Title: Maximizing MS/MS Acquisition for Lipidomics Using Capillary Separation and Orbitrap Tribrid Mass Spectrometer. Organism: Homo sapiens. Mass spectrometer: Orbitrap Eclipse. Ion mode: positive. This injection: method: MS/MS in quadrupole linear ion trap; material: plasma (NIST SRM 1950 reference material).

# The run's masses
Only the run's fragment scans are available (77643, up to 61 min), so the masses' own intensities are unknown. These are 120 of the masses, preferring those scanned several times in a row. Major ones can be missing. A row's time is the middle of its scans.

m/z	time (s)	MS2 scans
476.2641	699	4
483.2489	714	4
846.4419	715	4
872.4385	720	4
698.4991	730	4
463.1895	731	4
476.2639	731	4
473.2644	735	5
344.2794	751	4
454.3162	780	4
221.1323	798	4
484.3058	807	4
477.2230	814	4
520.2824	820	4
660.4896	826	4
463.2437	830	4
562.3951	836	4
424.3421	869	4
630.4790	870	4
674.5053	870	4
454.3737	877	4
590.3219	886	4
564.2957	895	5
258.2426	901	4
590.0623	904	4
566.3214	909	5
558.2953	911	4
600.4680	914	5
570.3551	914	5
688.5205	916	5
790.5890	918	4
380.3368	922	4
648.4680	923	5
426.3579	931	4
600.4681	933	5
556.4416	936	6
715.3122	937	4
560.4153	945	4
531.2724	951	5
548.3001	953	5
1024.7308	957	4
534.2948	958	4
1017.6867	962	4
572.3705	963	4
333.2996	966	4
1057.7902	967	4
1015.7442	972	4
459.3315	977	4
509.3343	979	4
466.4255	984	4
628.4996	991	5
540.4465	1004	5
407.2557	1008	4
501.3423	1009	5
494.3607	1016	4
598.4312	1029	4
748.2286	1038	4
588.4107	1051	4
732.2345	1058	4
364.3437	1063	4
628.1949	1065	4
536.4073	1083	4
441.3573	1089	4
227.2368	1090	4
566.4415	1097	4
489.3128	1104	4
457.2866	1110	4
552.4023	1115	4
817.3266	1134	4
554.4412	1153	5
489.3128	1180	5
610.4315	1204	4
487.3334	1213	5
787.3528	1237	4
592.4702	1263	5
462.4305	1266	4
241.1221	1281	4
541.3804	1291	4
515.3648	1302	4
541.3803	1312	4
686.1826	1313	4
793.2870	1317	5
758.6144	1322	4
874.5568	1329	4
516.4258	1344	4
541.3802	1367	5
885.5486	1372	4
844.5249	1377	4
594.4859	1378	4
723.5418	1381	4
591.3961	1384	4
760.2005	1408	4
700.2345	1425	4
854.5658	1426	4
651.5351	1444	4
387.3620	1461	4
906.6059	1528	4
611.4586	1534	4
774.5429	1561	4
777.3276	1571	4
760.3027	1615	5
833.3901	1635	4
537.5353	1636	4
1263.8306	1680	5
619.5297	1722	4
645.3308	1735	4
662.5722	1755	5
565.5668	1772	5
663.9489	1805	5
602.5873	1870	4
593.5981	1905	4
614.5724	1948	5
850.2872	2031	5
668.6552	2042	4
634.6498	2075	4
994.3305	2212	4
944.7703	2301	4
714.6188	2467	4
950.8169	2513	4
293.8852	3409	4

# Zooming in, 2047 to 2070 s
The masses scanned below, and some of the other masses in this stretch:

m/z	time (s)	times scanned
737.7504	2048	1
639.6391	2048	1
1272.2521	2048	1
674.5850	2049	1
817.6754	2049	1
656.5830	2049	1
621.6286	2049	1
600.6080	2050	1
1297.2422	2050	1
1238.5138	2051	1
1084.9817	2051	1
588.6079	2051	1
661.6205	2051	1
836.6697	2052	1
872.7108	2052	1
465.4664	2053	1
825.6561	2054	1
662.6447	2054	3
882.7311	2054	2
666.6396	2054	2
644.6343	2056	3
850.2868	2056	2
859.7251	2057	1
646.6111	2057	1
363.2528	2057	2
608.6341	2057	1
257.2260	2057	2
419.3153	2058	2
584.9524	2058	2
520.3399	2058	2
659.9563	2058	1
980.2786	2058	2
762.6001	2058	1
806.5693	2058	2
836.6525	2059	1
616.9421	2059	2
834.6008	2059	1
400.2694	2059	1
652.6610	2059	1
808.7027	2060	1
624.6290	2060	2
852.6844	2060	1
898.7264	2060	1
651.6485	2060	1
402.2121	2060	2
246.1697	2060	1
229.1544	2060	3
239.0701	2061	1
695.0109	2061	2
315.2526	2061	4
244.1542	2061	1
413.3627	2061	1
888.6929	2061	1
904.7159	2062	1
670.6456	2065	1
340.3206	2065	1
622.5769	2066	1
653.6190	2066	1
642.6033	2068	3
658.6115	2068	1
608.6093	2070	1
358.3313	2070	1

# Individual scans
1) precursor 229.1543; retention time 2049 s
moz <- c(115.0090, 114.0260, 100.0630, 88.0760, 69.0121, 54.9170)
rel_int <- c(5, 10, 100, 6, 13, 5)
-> Tentative composition C11H21N2O3+. This scan alone may not settle the call. Confidence 0.79.

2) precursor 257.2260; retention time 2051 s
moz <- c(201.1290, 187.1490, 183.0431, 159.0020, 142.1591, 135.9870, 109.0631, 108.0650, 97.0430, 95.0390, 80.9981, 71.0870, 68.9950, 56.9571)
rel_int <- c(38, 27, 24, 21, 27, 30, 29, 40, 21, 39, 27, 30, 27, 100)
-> Formula: undetermined. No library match.

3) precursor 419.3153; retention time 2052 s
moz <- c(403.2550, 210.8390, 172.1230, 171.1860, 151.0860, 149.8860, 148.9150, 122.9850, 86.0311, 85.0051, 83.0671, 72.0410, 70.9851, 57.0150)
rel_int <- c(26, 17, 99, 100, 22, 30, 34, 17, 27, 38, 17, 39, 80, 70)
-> Formula: undetermined. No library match.

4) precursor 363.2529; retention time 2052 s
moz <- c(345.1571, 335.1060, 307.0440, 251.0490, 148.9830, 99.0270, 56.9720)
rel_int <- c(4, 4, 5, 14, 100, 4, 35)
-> Tentative composition C22H35O4+. Some main peaks are unassigned, so the spectrum may be mixed.

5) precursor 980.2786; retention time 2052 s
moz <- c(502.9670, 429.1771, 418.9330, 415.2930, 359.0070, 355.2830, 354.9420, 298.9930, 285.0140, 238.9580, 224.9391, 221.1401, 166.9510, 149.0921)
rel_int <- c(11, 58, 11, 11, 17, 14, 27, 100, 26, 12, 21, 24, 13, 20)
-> Likely siloxane background ion. This scan alone may not settle the call. Confidence 0.93.

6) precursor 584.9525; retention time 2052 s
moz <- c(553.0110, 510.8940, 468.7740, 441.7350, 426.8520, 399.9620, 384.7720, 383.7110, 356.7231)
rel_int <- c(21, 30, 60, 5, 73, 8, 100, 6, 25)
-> Likely inorganic or metal-containing ion. Confidence 0.65.

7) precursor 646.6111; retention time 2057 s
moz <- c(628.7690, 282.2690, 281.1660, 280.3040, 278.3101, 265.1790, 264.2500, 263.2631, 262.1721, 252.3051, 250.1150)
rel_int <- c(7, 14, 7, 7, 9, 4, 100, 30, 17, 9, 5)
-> Ion formula C40H81NNaO3+; adduct and structure open. This ion alone may not settle the call.

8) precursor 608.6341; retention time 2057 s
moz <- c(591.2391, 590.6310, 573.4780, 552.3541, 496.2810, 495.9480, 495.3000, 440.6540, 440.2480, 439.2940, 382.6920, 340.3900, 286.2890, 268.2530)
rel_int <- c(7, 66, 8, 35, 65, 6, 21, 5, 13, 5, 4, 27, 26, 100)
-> Tentative composition C40H82NO2+. Some main peaks are unassigned, so the spectrum may be mixed.

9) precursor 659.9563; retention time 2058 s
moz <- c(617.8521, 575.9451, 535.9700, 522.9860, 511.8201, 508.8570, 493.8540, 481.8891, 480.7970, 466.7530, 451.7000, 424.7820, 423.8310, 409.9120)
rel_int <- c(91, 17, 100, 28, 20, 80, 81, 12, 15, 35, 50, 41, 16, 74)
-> Likely inorganic or metal-containing ion. Confidence 0.65.

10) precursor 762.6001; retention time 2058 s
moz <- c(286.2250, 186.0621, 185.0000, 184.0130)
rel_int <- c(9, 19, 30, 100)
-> Ion formula C42H85NO8P+; adduct and structure open. Confidence 0.98. Class: Glycerophospholipids. This scan alone may not settle the call.

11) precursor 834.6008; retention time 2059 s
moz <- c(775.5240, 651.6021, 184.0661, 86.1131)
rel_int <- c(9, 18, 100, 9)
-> Tentative composition C48H85NO8P+. This scan alone may not settle the call.

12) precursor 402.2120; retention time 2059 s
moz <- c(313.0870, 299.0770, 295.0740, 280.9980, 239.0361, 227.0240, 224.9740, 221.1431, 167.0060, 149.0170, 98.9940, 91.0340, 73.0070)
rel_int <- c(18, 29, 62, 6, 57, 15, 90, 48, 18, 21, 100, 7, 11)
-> Likely siloxane background ion. This scan alone may not settle the call. Confidence 0.93.

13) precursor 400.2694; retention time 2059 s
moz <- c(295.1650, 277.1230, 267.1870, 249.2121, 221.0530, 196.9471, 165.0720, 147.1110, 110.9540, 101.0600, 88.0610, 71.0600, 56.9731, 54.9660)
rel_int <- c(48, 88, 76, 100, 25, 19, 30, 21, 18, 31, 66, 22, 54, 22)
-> Tentative composition C21H38NO6+. This scan alone may not settle the call. Some main peaks are unassigned, so the spectrum may be mixed.

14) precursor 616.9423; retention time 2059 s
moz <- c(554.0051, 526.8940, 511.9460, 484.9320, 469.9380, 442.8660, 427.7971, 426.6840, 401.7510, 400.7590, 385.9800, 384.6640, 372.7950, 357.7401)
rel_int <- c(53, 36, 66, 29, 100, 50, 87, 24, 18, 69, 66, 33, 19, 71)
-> Likely inorganic or metal-containing ion. Confidence 0.65.

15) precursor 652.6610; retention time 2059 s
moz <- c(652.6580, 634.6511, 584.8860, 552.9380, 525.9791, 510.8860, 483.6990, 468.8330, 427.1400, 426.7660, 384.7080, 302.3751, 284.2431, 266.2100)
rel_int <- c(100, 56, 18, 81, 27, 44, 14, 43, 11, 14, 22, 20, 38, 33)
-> Tentative composition C42H86NO3+. Some main peaks are unassigned, so the spectrum may be mixed.

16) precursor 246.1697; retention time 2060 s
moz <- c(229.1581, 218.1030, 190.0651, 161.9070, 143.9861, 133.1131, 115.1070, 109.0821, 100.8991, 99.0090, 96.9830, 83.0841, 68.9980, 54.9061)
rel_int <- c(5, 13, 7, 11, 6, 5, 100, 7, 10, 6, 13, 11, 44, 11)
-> Tentative composition C12H24NO4+. Some main peaks are unassigned, so the spectrum may be mixed.

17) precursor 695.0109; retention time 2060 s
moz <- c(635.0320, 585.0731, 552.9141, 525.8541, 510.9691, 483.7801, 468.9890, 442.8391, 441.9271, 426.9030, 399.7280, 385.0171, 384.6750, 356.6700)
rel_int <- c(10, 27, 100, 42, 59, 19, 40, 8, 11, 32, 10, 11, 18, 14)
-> Likely inorganic or metal-containing ion. Confidence 0.65.

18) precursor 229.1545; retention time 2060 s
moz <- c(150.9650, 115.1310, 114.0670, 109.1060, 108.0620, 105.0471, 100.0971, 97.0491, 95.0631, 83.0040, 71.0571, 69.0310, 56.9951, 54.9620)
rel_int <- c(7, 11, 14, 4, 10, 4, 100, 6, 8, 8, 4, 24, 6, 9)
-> Tentative composition C11H21N2O3+. This scan alone may not settle the call.

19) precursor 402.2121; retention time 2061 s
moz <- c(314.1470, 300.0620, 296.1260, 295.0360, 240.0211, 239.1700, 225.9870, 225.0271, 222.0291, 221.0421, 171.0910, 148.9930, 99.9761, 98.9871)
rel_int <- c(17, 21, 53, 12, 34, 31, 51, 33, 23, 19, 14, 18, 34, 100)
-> Likely siloxane background ion. This scan alone may not settle the call. Confidence 0.93.

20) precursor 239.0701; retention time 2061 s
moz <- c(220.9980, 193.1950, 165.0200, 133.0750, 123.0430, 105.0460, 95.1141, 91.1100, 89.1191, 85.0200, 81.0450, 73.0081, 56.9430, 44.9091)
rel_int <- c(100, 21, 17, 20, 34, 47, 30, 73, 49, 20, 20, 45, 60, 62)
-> Formula: undetermined. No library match.

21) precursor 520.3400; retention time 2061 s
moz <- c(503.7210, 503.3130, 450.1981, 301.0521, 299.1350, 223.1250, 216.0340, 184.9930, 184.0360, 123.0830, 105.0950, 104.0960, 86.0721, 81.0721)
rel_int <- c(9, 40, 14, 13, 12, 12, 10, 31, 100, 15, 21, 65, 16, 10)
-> Mass differences fit NH3 to 503.3130. Tentative composition C26H51NO7P+. This scan alone may not settle the call.

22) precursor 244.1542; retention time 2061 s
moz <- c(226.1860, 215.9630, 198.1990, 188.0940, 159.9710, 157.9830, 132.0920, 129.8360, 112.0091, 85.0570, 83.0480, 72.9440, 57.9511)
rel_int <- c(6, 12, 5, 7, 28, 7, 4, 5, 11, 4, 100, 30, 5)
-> Tentative composition C12H22NO4+. Confidence 0.88.

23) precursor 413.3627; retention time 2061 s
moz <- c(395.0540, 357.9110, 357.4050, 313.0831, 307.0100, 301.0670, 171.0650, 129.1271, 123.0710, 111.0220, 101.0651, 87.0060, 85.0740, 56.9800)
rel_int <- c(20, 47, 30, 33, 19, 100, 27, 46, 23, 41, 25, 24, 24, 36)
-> Formula: undetermined. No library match.

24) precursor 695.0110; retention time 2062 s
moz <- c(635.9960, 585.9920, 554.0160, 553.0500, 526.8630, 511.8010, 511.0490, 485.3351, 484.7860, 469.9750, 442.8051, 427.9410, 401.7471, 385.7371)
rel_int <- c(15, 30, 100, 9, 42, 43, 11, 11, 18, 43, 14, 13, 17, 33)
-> Likely inorganic or metal-containing ion. Confidence 0.65.

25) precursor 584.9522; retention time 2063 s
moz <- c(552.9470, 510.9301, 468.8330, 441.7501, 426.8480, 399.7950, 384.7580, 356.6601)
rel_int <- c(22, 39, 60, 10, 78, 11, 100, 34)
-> Likely inorganic or metal-containing ion. Confidence 0.65.

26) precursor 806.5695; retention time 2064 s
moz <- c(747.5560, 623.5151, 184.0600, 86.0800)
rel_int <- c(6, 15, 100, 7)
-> Likely formula C46H80NO8P ([M+H]+, ion C46H81NO8P+). Confidence 0.75.

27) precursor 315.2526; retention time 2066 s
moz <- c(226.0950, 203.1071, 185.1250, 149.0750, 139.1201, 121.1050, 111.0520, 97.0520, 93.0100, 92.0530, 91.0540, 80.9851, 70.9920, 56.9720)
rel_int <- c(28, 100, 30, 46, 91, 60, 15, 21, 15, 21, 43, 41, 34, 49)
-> Ion formula C18H35O4+; adduct and structure open. This scan alone may not settle the call. Some main peaks are unassigned, so the spectrum may be mixed.

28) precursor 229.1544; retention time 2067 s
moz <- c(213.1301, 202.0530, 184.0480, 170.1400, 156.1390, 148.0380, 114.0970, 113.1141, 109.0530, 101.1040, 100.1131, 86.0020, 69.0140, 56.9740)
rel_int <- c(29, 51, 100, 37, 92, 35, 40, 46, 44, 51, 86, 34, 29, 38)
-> Tentative composition C11H21N2O3+. This scan alone may not settle the call. Some main peaks are unassigned, so the spectrum may be mixed.

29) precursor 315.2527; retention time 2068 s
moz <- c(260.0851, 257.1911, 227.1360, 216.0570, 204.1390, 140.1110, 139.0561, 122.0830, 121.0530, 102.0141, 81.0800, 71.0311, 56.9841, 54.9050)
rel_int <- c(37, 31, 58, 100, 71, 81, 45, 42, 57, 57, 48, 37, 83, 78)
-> Ion formula C18H35O4+; adduct and structure open. This scan alone may not settle the call. Some main peaks are unassigned, so the spectrum may be mixed.

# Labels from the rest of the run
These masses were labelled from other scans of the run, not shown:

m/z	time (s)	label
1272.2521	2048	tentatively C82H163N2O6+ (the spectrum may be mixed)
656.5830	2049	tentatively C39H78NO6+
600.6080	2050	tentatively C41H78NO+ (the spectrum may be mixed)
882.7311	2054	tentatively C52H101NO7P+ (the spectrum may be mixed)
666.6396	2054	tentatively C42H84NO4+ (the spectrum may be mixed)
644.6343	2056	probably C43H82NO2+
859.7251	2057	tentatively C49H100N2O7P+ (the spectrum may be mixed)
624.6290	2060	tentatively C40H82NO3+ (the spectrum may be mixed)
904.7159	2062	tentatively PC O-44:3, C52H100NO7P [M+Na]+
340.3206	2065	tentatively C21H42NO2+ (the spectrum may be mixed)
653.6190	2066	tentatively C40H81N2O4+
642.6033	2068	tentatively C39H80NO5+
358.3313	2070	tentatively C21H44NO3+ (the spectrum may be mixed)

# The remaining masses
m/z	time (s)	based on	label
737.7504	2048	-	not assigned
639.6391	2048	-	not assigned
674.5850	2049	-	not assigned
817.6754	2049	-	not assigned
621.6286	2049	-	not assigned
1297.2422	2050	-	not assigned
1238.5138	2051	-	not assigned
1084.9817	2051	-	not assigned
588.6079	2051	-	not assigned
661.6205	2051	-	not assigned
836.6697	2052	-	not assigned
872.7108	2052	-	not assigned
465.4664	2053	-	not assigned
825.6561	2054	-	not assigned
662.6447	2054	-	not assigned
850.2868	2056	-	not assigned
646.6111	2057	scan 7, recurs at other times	probably C40H81NNaO3+ (perhaps background, or a peak's tail)
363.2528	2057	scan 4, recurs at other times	tentatively C22H35O4+ (the spectrum may be mixed) (perhaps background, or a peak's tail)
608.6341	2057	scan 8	tentatively C40H82NO2+ (the spectrum may be mixed)
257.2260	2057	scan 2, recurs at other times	not assigned (perhaps background, or a peak's tail)
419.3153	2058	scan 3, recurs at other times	not assigned (perhaps background, or a peak's tail)
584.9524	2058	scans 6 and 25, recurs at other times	probably an inorganic or metal-containing ion (perhaps background, or a peak's tail)
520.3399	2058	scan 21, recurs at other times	tentatively C26H51NO7P+ (perhaps background, or a peak's tail)
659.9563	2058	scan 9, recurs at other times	probably an inorganic or metal-containing ion (perhaps background, or a peak's tail)
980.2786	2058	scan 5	probably a siloxane background ion
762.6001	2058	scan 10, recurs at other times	probably C42H85NO8P+ (perhaps background, or a peak's tail)
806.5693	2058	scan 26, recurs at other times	probably C46H80NO8P [M+H]+ (perhaps background, or a peak's tail)
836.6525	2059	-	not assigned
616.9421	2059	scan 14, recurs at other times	probably an inorganic or metal-containing ion (perhaps background, or a peak's tail)
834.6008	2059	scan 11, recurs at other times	tentatively C48H85NO8P+ (perhaps background, or a peak's tail)
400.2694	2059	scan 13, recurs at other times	tentatively C21H38NO6+ (the spectrum may be mixed) (perhaps background, or a peak's tail)
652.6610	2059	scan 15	tentatively C42H86NO3+ (the spectrum may be mixed)
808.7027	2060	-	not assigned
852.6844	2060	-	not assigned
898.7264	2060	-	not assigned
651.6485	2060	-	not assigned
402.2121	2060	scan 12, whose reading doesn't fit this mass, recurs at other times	not assigned (perhaps background, or a peak's tail)
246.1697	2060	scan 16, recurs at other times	tentatively C12H24NO4+ (the spectrum may be mixed) (perhaps background, or a peak's tail)
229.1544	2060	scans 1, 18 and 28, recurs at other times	tentatively C11H21N2O3+ (perhaps background, or a peak's tail)
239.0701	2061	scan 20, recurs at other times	not assigned (perhaps background, or a peak's tail)
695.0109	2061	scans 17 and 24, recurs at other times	probably an inorganic or metal-containing ion (perhaps background, or a peak's tail)
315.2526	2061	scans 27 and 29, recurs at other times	probably C18H35O4+ (the spectrum may be mixed) (perhaps background, or a peak's tail)
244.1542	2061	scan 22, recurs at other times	tentatively C12H22NO4+ (perhaps background, or a peak's tail)
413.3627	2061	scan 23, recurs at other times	not assigned (perhaps background, or a peak's tail)
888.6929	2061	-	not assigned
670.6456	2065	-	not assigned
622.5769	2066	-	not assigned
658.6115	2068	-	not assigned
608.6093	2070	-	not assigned